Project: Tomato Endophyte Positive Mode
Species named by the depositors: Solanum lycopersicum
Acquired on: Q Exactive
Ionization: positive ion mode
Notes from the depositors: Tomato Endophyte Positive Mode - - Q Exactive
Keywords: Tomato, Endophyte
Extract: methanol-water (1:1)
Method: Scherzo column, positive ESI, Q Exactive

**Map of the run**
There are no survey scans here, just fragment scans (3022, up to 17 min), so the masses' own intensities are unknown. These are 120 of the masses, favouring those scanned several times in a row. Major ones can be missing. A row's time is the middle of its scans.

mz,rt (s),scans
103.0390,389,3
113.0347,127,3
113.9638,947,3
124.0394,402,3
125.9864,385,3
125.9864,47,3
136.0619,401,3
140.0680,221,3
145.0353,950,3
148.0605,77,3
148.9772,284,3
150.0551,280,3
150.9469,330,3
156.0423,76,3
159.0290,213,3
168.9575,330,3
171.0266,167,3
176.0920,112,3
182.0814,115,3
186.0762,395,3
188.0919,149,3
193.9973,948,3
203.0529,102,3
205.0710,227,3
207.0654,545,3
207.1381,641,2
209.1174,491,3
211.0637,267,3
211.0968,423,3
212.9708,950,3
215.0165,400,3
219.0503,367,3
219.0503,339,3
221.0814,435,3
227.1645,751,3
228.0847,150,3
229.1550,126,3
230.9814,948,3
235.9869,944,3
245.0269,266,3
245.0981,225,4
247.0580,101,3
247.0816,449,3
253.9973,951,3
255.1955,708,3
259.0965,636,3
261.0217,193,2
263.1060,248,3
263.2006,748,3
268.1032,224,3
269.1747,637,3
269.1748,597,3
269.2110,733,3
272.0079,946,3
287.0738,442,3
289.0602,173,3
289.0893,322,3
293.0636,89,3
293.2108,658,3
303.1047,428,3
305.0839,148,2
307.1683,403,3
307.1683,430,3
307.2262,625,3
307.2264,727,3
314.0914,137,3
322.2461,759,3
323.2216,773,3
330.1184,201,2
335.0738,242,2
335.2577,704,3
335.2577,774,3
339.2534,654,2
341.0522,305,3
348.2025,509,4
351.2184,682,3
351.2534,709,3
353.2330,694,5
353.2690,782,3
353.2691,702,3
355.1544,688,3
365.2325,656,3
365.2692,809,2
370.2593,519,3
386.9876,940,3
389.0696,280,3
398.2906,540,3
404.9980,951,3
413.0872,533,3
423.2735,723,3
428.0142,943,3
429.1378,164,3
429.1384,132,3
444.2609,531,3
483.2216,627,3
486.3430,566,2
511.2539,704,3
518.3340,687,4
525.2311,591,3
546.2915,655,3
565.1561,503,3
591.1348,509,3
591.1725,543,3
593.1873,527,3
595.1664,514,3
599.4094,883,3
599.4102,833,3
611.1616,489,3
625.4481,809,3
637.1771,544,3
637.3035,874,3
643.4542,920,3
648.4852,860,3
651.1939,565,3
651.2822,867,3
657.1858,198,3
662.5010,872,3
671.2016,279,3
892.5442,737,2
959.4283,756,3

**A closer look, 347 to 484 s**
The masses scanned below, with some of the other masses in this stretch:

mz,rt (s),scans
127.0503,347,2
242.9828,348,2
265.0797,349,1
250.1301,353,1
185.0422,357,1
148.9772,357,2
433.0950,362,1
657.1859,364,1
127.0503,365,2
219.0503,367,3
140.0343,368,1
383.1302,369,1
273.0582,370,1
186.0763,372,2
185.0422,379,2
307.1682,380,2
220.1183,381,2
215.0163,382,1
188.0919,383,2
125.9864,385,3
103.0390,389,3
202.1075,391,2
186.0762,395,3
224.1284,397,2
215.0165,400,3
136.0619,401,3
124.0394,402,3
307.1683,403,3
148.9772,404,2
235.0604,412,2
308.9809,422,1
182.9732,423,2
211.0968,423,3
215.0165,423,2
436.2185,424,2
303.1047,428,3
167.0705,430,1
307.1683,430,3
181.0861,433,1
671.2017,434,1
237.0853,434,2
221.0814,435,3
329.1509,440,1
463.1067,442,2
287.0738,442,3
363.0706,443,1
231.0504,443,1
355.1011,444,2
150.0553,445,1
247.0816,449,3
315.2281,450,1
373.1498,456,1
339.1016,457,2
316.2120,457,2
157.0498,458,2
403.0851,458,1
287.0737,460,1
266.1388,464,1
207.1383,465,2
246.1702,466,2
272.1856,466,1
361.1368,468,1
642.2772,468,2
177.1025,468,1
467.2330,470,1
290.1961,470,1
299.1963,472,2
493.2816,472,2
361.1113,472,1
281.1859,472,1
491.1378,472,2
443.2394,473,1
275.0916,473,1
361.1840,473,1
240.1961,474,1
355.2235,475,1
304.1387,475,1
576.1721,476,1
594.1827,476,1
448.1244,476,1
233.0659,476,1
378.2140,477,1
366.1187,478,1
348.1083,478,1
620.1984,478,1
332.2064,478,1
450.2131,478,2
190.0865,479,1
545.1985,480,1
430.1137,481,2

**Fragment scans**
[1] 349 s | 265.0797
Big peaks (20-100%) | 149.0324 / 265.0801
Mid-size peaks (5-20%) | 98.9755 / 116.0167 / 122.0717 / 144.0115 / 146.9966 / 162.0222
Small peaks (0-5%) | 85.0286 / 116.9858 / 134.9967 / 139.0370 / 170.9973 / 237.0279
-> [M+Na]+ of C10H14N2O5; a weak lead is Thymidine, Cc1cn(C2CC(O)C(CO)O2)c(=O)[nH]c1=O or something close to it.
Candidates for C10H14N2O5 [M+Na]+, with the chance of each:
- Thymidine, Cc1cn(C2CC(O)C(CO)O2)c(=O)[nH]c1=O, p=0.24
- Cc1cn(C2OCC(O)C2CO)c(=O)nc1O, p=0.03
- something else, p=0.73
Fragment ions:
- m/z 85.0286 C4H5O2+
- m/z 139.0370 C5H8NaO3+
- m/z 149.0324 C5H6N2NaO2+
- m/z 265.0801 C10H14N2NaO5+ precursor

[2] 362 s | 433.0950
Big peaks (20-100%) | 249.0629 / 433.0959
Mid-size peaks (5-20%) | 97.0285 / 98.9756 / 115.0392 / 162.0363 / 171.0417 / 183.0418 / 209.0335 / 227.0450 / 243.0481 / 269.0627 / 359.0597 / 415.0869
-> By mass alone: 115.0392 C5H7O3+, 97.0285 C5H5O2+.

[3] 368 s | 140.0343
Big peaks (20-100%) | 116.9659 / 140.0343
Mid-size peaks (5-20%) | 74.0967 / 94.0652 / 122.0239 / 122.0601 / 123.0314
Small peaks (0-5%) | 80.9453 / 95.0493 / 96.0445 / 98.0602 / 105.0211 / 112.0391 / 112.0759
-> Ion formula probably C6H6NO3+.

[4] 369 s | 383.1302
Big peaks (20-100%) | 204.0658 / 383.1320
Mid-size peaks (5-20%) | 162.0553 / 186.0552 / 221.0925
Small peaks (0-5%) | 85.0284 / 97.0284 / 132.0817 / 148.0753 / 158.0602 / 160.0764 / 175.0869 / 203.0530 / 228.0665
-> By mass alone: 85.0284 C4H5O2+.

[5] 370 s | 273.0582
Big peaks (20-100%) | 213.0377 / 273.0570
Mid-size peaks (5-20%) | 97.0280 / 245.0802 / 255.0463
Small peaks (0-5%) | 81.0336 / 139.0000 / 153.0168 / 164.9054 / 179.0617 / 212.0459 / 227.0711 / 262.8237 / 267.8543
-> Likely formula C9H14O8 ([M+Na]+, ion C9H14NaO8+).
Fragment ions:
- m/z 81.0336 C5H5O+
- m/z 97.0280 C5H5O2+
- m/z 139.0000 C4H4NaO4+
- m/z 153.0168 C5H6NaO4+
- m/z 213.0377 C7H10NaO6+ loss of C2H4O2
- m/z 273.0570 C9H14NaO8+ precursor

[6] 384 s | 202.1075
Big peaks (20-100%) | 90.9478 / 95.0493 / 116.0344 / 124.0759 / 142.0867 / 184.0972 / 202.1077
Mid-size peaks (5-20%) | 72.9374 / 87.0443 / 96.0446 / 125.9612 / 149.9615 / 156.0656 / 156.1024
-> The ion is C9H16NO4+.
Fragment ions:
- m/z 87.0443 C4H7O2+
- m/z 95.0493 C6H7O+
- m/z 96.0446 C5H6NO+
- m/z 116.0344 C4H6NO3+ loss of C5H10O
- m/z 124.0759 C7H10NO+ loss of C2H6O3
- m/z 142.0867 C7H12NO2+ loss of C2H4O2
- m/z 156.0656 C7H10NO3+ loss of C2H6O
- m/z 156.1024 C8H14NO2+ loss of CH2O2
- m/z 184.0972 C9H14NO3+ loss of H2O
- m/z 202.1077 C9H16NO4+ precursor

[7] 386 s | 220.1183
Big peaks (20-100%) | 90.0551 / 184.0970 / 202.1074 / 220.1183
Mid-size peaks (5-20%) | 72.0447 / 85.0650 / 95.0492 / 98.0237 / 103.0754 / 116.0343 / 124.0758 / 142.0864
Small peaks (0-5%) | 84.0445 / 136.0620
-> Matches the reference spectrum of pantothenic acid. Formula C9H17NO5, ion [M+H]+, structure CC(C)(CO)C(O)C(=O)NCCC(=O)O. (Organic oxygen compounds / Organooxygen compounds).
Fragment ions:
- m/z 72.0447 C3H6NO+
- m/z 85.0650 C5H9O+
- m/z 90.0551 C3H8NO2+
- m/z 95.0492 C6H7O+
- m/z 98.0237 C4H4NO2+
- m/z 103.0754 C5H11O2+
- m/z 116.0343 C4H6NO3+
- m/z 124.0758 C7H10NO+
- m/z 142.0864 C7H12NO2+ loss of C2H6O3
- m/z 184.0970 C9H14NO3+ loss of 2 H2O
- m/z 202.1074 C9H16NO4+ loss of H2O
- m/z 220.1183 C9H18NO5+ precursor

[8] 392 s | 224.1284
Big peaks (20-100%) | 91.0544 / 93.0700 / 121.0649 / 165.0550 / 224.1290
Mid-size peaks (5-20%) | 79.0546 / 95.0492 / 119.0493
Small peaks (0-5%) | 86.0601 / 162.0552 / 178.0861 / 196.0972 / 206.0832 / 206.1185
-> The ion is C12H18NO3+.
Fragment ions:
- m/z 79.0546 C6H7+
- m/z 86.0601 C4H8NO+
- m/z 91.0544 C7H7+
- m/z 93.0700 C7H9+
- m/z 95.0492 C6H7O+
- m/z 119.0493 C8H7O+
- m/z 121.0649 C8H9O+
- m/z 162.0552 C9H8NO2+
- m/z 165.0550 C9H9O3+ loss of C3H9N
- m/z 178.0861 C10H12NO2+ loss of C2H6O
- m/z 196.0972 C10H14NO3+ loss of C2H4
- m/z 206.1185 C12H16NO2+ loss of H2O
- m/z 224.1290 C12H18NO3+ precursor

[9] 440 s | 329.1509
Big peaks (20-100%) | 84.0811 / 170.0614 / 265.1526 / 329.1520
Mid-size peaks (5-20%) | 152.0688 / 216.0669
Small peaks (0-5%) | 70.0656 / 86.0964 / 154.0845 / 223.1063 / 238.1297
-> Ion formula probably C13H26N2NaO4S+.
Fragment ions:
- m/z 70.0656 C4H8N+
- m/z 84.0811 C5H10N+
- m/z 152.0688 C6H11NNaO2+
- m/z 170.0614 C6H13NNaOS+
- m/z 216.0669 C7H15NNaO3S+
- m/z 265.1526 C12H22N2NaO3+ loss of CH4OS
- m/z 329.1520 C13H26N2NaO4S+ precursor

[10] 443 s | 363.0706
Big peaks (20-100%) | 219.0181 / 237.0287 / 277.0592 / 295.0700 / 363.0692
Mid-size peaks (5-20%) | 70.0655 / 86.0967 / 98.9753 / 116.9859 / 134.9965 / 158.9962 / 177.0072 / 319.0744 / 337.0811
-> By mass alone: 86.0967 C5H12N+, 70.0655 C4H8N+.

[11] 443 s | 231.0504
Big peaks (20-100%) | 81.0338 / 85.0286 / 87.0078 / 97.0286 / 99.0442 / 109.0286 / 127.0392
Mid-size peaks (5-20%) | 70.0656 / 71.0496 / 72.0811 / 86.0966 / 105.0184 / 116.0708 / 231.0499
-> By mass alone: 127.0392 C6H7O3+, 109.0286 C6H5O2+, 105.0184 C3H5O4+, 99.0442 C5H7O2+, 97.0286 C5H5O2+, 87.0078 C3H3O3+, 85.0286 C4H5O2+, 81.0338 C5H5O+, 71.0496 C4H7O+.

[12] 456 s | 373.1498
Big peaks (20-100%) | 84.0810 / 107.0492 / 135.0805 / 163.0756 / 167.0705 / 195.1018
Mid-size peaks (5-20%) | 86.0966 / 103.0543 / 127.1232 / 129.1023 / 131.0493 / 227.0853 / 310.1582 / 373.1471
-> By mass alone: 135.0805 C9H11O+, 129.1023 C6H13N2O+, 127.1232 C7H15N2+, 107.0492 C7H7O+, 103.0543 C8H7+, 86.0966 C5H12N+, 84.0810 C5H10N+. Often a marker: 84.0810 (lysine or pipecolate immonium); isomers are possible.

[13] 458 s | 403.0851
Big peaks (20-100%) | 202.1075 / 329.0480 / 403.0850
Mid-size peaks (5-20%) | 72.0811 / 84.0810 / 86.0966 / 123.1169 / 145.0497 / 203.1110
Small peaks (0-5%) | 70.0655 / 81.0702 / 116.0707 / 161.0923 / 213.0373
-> Candidate ion formulas, none certain: C14H20N4O6PS+, score 0.10. By mass alone: 161.0923 C6H13N2O3+, 123.1169 C9H15+, 116.0707 C5H10NO2+, 86.0966 C5H12N+, 84.0810 C5H10N+, 81.0702 C6H9+, 72.0811 C4H10N+, 70.0655 C4H8N+. Often a marker: 86.0966 (leucine or isoleucine immonium), 84.0810 (lysine or pipecolate immonium); isomers are possible.

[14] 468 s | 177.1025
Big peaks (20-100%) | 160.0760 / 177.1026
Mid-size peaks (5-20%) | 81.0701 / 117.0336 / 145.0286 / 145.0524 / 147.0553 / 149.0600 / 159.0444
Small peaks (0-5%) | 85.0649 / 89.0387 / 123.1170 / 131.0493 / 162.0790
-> Likely formula C10H12N2O ([M+H]+, ion C10H13N2O+).
Fragment ions:
- m/z 81.0701 C6H9+ loss of C4H4N2O
- m/z 85.0649 C5H9O+ loss of C5H4N2
- m/z 89.0387 C7H5+ loss of C3H8N2O
- m/z 117.0336 C8H5O+ loss of C2H8N2
- m/z 131.0493 C9H7O+ loss of CH6N2
- m/z 145.0524 C9H7NO+•
- m/z 147.0553 C8H7N2O+ loss of C2H6
- m/z 160.0760 C10H10NO+ loss of NH3
- m/z 177.1026 C10H13N2O+ precursor

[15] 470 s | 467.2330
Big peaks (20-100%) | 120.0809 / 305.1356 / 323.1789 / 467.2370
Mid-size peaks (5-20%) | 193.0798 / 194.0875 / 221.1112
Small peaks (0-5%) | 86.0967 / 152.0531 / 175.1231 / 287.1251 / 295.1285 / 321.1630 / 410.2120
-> Candidate ion formulas, none certain: C22H35N4O5S+, score 0.20. By mass alone: 120.0809 C8H10N+, 86.0967 C5H12N+. Often a marker: 120.0809 (phenylalanine immonium); isomers are possible.

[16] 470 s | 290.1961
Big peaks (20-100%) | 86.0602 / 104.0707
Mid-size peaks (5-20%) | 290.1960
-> Likely formula C14H27NO5 ([M+H]+, ion C14H28NO5+).
Fragment ions:
- m/z 86.0602 C4H8NO+
- m/z 104.0707 C4H10NO2+
- m/z 290.1960 C14H28NO5+ precursor

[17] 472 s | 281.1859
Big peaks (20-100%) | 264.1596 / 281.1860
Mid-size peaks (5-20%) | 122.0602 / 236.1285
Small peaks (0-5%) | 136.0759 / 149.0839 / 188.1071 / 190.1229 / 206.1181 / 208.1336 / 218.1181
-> The ion is C15H25N2O3+.
Fragment ions:
- m/z 122.0602 C7H8NO+
- m/z 236.1285 C13H18NO3+ loss of C2H7N
- m/z 264.1596 C15H22NO3+ loss of NH3
- m/z 281.1860 C15H25N2O3+ precursor

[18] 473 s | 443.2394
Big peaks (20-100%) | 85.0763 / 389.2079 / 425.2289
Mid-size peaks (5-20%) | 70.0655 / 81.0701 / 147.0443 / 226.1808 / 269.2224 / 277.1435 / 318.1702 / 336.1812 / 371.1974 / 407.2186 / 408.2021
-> Ion C21H35N2O8+; neutral C21H34N2O8, RDBE 6; structure open.
Fragment ions:
- m/z 70.0655 C4H8N+
- m/z 81.0701 C6H9+
- m/z 85.0763 C4H9N2+
- m/z 147.0443 C9H7O2+
- m/z 226.1808 C13H24NO2+
- m/z 269.2224 C15H29N2O2+
- m/z 277.1435 C16H21O4+
- m/z 318.1702 C18H24NO4+
- m/z 336.1812 C18H26NO5+
- m/z 371.1974 C21H27N2O4+
- m/z 389.2079 C21H29N2O5+ loss of 3 H2O
- m/z 407.2186 C21H31N2O6+ loss of 2 H2O
- m/z 408.2021 C21H30NO7+ loss of H2O + NH3
- m/z 425.2289 C21H33N2O7+ loss of H2O

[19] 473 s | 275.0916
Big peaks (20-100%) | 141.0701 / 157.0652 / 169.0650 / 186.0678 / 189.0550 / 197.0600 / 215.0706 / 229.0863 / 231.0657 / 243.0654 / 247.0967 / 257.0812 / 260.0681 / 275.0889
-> Mass differences fit CO to 247.0967, CH4O to 243.0654, CH2O2 to 229.0863, C2H4O2 to 215.0706. By mass alone: 141.0701 C11H9+.

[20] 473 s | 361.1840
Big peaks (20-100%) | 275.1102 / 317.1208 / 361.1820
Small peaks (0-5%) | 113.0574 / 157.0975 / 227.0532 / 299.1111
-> Candidate ion formulas, none certain: C15H30NaO8+, score 0.26.

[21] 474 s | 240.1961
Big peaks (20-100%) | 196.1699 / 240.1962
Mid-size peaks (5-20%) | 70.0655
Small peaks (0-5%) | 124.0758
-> The ion is C14H26NO2+.
Fragment ions:
- m/z 70.0655 C4H8N+
- m/z 196.1699 C12H22NO+ loss of C2H4O
- m/z 240.1962 C14H26NO2+ precursor

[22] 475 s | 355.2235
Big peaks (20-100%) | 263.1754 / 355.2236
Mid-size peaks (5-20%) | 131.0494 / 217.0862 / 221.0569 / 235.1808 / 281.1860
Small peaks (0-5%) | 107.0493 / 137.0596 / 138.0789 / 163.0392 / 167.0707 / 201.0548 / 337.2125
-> Ion formula probably C18H31N2O5+.
Fragment ions:
- m/z 107.0493 C7H7O+
- m/z 131.0494 C9H7O+
- m/z 137.0596 C8H9O2+
- m/z 163.0392 C9H7O3+
- m/z 167.0707 C9H11O3+
- m/z 235.1808 C14H23N2O+
- m/z 263.1754 C15H23N2O2+ loss of C3H8O3
- m/z 281.1860 C15H25N2O3+ loss of C3H6O2
- m/z 337.2125 C18H29N2O4+ loss of H2O
- m/z 355.2236 C18H31N2O5+ precursor

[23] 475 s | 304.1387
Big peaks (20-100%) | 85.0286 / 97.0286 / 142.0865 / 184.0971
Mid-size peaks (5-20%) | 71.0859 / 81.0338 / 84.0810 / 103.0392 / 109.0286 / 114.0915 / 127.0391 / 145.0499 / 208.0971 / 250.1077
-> The ion is C13H22NO7+.
Fragment ions:
- m/z 71.0859 C5H11+
- m/z 81.0338 C5H5O+
- m/z 84.0810 C5H10N+
- m/z 85.0286 C4H5O2+
- m/z 97.0286 C5H5O2+
- m/z 103.0392 C4H7O3+
- m/z 109.0286 C6H5O2+
- m/z 114.0915 C6H12NO+
- m/z 127.0391 C6H7O3+
- m/z 142.0865 C7H12NO2+
- m/z 145.0499 C6H9O4+
- m/z 184.0971 C9H14NO3+
- m/z 208.0971 C11H14NO3+
- m/z 250.1077 C13H16NO4+ loss of 3 H2O

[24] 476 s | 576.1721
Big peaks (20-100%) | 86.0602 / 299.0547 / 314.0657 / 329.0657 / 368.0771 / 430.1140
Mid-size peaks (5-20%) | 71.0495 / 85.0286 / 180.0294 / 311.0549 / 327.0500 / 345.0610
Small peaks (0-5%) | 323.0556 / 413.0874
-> The ion is C27H30NO13+. Another ion of the same compound would help confirm this.
Fragment ions:
- m/z 71.0495 C4H7O+
- m/z 85.0286 C4H5O2+
- m/z 86.0602 C4H8NO+
- m/z 180.0294 C8H6NO4+
- m/z 299.0547 C16H11O6+
- m/z 311.0549 C17H11O6+
- m/z 314.0657 C16H12NO6+
- m/z 327.0500 C17H11O7+
- m/z 329.0657 C17H13O7+
- m/z 345.0610 C17H13O8+
- m/z 368.0771 C19H14NO7+
- m/z 413.0874 C21H17O9+
- m/z 430.1140 C21H20NO9+

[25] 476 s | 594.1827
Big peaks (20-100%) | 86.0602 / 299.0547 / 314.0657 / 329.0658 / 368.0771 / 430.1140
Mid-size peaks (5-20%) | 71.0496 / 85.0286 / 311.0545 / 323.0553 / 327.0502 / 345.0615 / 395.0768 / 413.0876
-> The ion is C27H32NO14+.
Fragment ions:
- m/z 71.0496 C4H7O+
- m/z 85.0286 C4H5O2+
- m/z 86.0602 C4H8NO+
- m/z 299.0547 C16H11O6+
- m/z 311.0545 C17H11O6+
- m/z 314.0657 C16H12NO6+
- m/z 323.0553 C18H11O6+
- m/z 327.0502 C17H11O7+
- m/z 329.0658 C17H13O7+
- m/z 345.0615 C17H13O8+
- m/z 368.0771 C19H14NO7+
- m/z 413.0876 C21H17O9+
- m/z 430.1140 C21H20NO9+

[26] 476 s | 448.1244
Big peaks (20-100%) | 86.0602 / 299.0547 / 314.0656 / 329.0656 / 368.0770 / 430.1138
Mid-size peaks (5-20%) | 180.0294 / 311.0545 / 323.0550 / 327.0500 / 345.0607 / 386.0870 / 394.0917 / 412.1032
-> The ion is C21H22NO10+. Class: Flavonoids.
Fragment ions:
- m/z 86.0602 C4H8NO+
- m/z 180.0294 C8H6NO4+
- m/z 299.0547 C16H11O6+
- m/z 311.0545 C17H11O6+
- m/z 314.0656 C16H12NO6+
- m/z 323.0550 C18H11O6+
- m/z 327.0500 C17H11O7+
- m/z 329.0656 C17H13O7+
- m/z 345.0607 C17H13O8+
- m/z 368.0770 C19H14NO7+
- m/z 386.0870 C19H16NO8+ loss of C2H6O2
- m/z 394.0917 C21H16NO7+ loss of 3 H2O
- m/z 412.1032 C21H18NO8+ loss of 2 H2O
- m/z 430.1138 C21H20NO9+ loss of H2O

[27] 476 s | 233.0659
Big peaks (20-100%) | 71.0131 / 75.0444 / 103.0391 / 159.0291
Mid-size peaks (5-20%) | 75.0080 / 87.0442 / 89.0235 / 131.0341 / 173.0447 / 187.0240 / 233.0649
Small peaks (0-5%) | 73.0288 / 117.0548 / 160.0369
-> The ion is C9H13O7+.
Fragment ions:
- m/z 71.0131 C3H3O2+
- m/z 73.0288 C3H5O2+
- m/z 75.0080 C2H3O3+
- m/z 75.0444 C3H7O2+
- m/z 87.0442 C4H7O2+
- m/z 89.0235 C3H5O3+
- m/z 103.0391 C4H7O3+
- m/z 117.0548 C5H9O3+
- m/z 131.0341 C5H7O4+
- m/z 159.0291 C6H7O5+ loss of C3H6O2
- m/z 173.0447 C7H9O5+ loss of C2H4O2
- m/z 187.0240 C7H7O6+ loss of C2H6O
- m/z 233.0649 C9H13O7+ precursor

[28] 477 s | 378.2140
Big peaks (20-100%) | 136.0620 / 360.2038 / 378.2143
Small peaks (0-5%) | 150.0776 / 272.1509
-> Ion formula probably C18H28N5O4+.
Fragment ions:
- m/z 136.0620 C5H6N5+
- m/z 360.2038 C18H26N5O3+ loss of H2O
- m/z 378.2143 C18H28N5O4+ precursor

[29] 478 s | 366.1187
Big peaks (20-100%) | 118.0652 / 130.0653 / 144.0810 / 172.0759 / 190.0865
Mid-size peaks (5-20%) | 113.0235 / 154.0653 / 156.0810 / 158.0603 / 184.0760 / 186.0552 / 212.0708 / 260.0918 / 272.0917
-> The ion is C17H20NO8+.
Fragment ions:
- m/z 113.0235 C5H5O3+
- m/z 118.0652 C8H8N+
- m/z 130.0653 C9H8N+
- m/z 144.0810 C10H10N+
- m/z 154.0653 C11H8N+
- m/z 156.0810 C11H10N+
- m/z 158.0603 C10H8NO+
- m/z 172.0759 C11H10NO+
- m/z 184.0760 C12H10NO+
- m/z 186.0552 C11H8NO2+
- m/z 190.0865 C11H12NO2+
- m/z 212.0708 C13H10NO2+
- m/z 260.0918 C14H14NO4+
- m/z 272.0917 C15H14NO4+ loss of C2H6O4

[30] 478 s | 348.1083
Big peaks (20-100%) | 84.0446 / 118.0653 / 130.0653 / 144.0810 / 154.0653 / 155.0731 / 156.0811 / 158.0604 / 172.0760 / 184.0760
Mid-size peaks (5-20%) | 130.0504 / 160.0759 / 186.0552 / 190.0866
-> The ion is C17H18NO7+.
Fragment ions:
- m/z 84.0446 C4H6NO+
- m/z 118.0653 C8H8N+
- m/z 130.0504 C5H8NO3+
- m/z 130.0653 C9H8N+
- m/z 144.0810 C10H10N+
- m/z 154.0653 C11H8N+
- m/z 155.0731 C11H9N+•
- m/z 156.0811 C11H10N+
- m/z 158.0604 C10H8NO+
- m/z 160.0759 C10H10NO+
- m/z 172.0760 C11H10NO+
- m/z 184.0760 C12H10NO+
- m/z 186.0552 C11H8NO2+
- m/z 190.0866 C11H12NO2+

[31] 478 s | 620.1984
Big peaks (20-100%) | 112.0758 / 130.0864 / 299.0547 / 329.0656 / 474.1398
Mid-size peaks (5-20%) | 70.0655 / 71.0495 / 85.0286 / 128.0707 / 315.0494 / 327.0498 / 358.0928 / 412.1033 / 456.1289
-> Likely formula C29H33NO14 ([M+H]+, ion C29H34NO14+).
Fragment ions:
- m/z 70.0655 C4H8N+
- m/z 71.0495 C4H7O+
- m/z 85.0286 C4H5O2+
- m/z 112.0758 C6H10NO+
- m/z 128.0707 C6H10NO2+
- m/z 130.0864 C6H12NO2+
- m/z 299.0547 C16H11O6+
- m/z 315.0494 C16H11O7+
- m/z 327.0498 C17H11O7+
- m/z 329.0656 C17H13O7+
- m/z 358.0928 C18H16NO7+
- m/z 412.1033 C21H18NO8+
- m/z 456.1289 C23H22NO9+
- m/z 474.1398 C23H24NO10+

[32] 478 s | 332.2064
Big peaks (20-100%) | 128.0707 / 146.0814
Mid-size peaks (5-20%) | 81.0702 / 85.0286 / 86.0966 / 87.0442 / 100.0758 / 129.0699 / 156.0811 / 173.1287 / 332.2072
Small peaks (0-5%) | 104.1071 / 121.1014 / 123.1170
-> Ion C16H30NO6+; neutral C16H29NO6, RDBE 3; structure open.
Fragment ions:
- m/z 81.0702 C6H9+
- m/z 85.0286 C4H5O2+
- m/z 86.0966 C5H12N+
- m/z 87.0442 C4H7O2+
- m/z 100.0758 C5H10NO+
- m/z 104.1071 C5H14NO+
- m/z 128.0707 C6H10NO2+
- m/z 129.0699 C10H9+
- m/z 146.0814 C6H12NO3+
- m/z 156.0811 C11H10N+
- m/z 332.2072 C16H30NO6+ precursor

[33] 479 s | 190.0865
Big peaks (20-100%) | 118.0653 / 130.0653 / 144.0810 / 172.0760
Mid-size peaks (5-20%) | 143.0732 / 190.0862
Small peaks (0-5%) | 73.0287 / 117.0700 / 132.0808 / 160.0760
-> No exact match. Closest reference: Indolelactic acid, O=C(O)C(O)Cc1c[nH]c2ccccc12 ([M+H]+ 206.0812), shifted by -15.9949 (-O). 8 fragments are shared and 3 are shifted. That gives C11H11NO2 ([M+H]+). Probably one oxygen fewer (a deoxy form); the site is not known. The scaffold is a hypothesis.
Fragment ions:
- m/z 117.0700 C9H9+ loss of C2H3NO2
- m/z 118.0653 C8H8N+ loss of C3H4O2
- m/z 130.0653 C9H8N+ loss of C2H4O2
- m/z 132.0808 C9H10N+ loss of C2H2O2
- m/z 144.0810 C10H10N+ loss of CH2O2
- m/z 160.0760 C10H10NO+ loss of CH2O
- m/z 172.0760 C11H10NO+ loss of H2O
- m/z 190.0862 C11H12NO2+ precursor

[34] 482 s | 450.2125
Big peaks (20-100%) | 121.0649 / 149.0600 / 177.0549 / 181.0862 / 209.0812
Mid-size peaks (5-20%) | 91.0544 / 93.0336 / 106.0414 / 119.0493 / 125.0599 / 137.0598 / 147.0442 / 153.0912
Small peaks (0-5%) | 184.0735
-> Likely formula C23H28O8 ([M+NH4]+, ion C23H32NO8+).
Fragment ions:
- m/z 91.0544 C7H7+
- m/z 93.0336 C6H5O+
- m/z 106.0414 C7H6O+•
- m/z 119.0493 C8H7O+
- m/z 121.0649 C8H9O+
- m/z 125.0599 C7H9O2+
- m/z 137.0598 C8H9O2+
- m/z 147.0442 C9H7O2+
- m/z 149.0600 C9H9O2+
- m/z 153.0912 C9H13O2+
- m/z 177.0549 C10H9O3+
- m/z 181.0862 C10H13O3+
- m/z 209.0812 C11H13O4+

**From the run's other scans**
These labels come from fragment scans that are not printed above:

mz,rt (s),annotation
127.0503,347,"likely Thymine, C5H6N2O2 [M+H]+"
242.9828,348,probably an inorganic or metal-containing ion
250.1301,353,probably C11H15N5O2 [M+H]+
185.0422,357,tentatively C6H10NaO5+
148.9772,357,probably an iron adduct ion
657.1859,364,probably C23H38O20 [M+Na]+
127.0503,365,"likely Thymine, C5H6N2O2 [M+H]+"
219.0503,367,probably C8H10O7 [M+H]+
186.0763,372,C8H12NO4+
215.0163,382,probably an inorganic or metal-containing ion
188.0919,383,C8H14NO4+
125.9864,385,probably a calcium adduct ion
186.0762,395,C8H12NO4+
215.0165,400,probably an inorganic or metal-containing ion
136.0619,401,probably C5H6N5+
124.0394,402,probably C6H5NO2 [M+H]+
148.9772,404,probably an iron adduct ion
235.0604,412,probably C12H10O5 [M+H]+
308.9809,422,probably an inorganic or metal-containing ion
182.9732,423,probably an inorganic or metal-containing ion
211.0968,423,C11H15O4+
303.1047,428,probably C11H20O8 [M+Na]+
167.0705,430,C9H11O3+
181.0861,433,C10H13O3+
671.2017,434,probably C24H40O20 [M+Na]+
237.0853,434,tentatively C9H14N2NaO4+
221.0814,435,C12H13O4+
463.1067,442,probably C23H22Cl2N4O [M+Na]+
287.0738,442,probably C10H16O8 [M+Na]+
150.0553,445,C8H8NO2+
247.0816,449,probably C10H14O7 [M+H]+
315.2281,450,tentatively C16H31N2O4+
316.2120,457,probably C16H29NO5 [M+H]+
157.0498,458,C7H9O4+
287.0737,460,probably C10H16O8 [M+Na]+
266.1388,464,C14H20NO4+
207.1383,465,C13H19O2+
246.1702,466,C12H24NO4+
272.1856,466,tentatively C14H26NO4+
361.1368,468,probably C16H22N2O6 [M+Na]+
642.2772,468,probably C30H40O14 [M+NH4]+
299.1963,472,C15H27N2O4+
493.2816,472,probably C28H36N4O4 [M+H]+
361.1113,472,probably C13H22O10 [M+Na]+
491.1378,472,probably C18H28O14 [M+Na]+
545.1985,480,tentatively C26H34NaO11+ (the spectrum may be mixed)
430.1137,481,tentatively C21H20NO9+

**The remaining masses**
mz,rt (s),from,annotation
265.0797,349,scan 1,"tentatively Thymidine or an isomer, C10H14N2O5 [M+Na]+"
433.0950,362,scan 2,no label
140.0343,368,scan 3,tentatively C6H6NO3+
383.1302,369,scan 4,no label
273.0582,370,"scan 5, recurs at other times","probably C9H14O8 [M+Na]+ (perhaps background, or a peak's tail)"
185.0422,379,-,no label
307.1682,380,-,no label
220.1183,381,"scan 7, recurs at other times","putatively pantothenic acid, C9H17NO5 [M+H]+ (perhaps background, or a peak's tail)"
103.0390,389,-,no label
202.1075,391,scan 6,C9H16NO4+
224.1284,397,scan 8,C12H18NO3+
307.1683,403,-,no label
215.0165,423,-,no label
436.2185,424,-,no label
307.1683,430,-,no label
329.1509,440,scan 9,tentatively C13H26N2NaO4S+
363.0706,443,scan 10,no label
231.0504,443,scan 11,no label
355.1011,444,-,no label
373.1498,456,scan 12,no label
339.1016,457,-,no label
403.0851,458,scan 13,no label
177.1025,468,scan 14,probably C10H12N2O [M+H]+
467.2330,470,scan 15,no label
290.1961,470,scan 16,probably C14H27NO5 [M+H]+
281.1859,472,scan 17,C15H25N2O3+
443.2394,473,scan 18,C21H35N2O8+
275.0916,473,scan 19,no label
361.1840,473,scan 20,no label
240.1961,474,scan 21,C14H26NO2+
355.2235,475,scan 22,tentatively C18H31N2O5+
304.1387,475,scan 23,C13H22NO7+
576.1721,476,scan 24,probably C27H30NO13+
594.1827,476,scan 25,C27H32NO14+
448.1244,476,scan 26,C21H22NO10+
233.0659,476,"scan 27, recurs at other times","C9H13O7+ (perhaps background, or a peak's tail)"
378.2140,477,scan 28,tentatively C18H28N5O4+
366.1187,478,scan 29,C17H20NO8+
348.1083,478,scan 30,C17H18NO7+
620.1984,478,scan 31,probably C29H33NO14 [M+H]+
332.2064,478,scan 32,C16H30NO6+
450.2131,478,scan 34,probably C23H28O8 [M+NH4]+
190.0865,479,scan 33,probably C11H11NO2 [M+H]+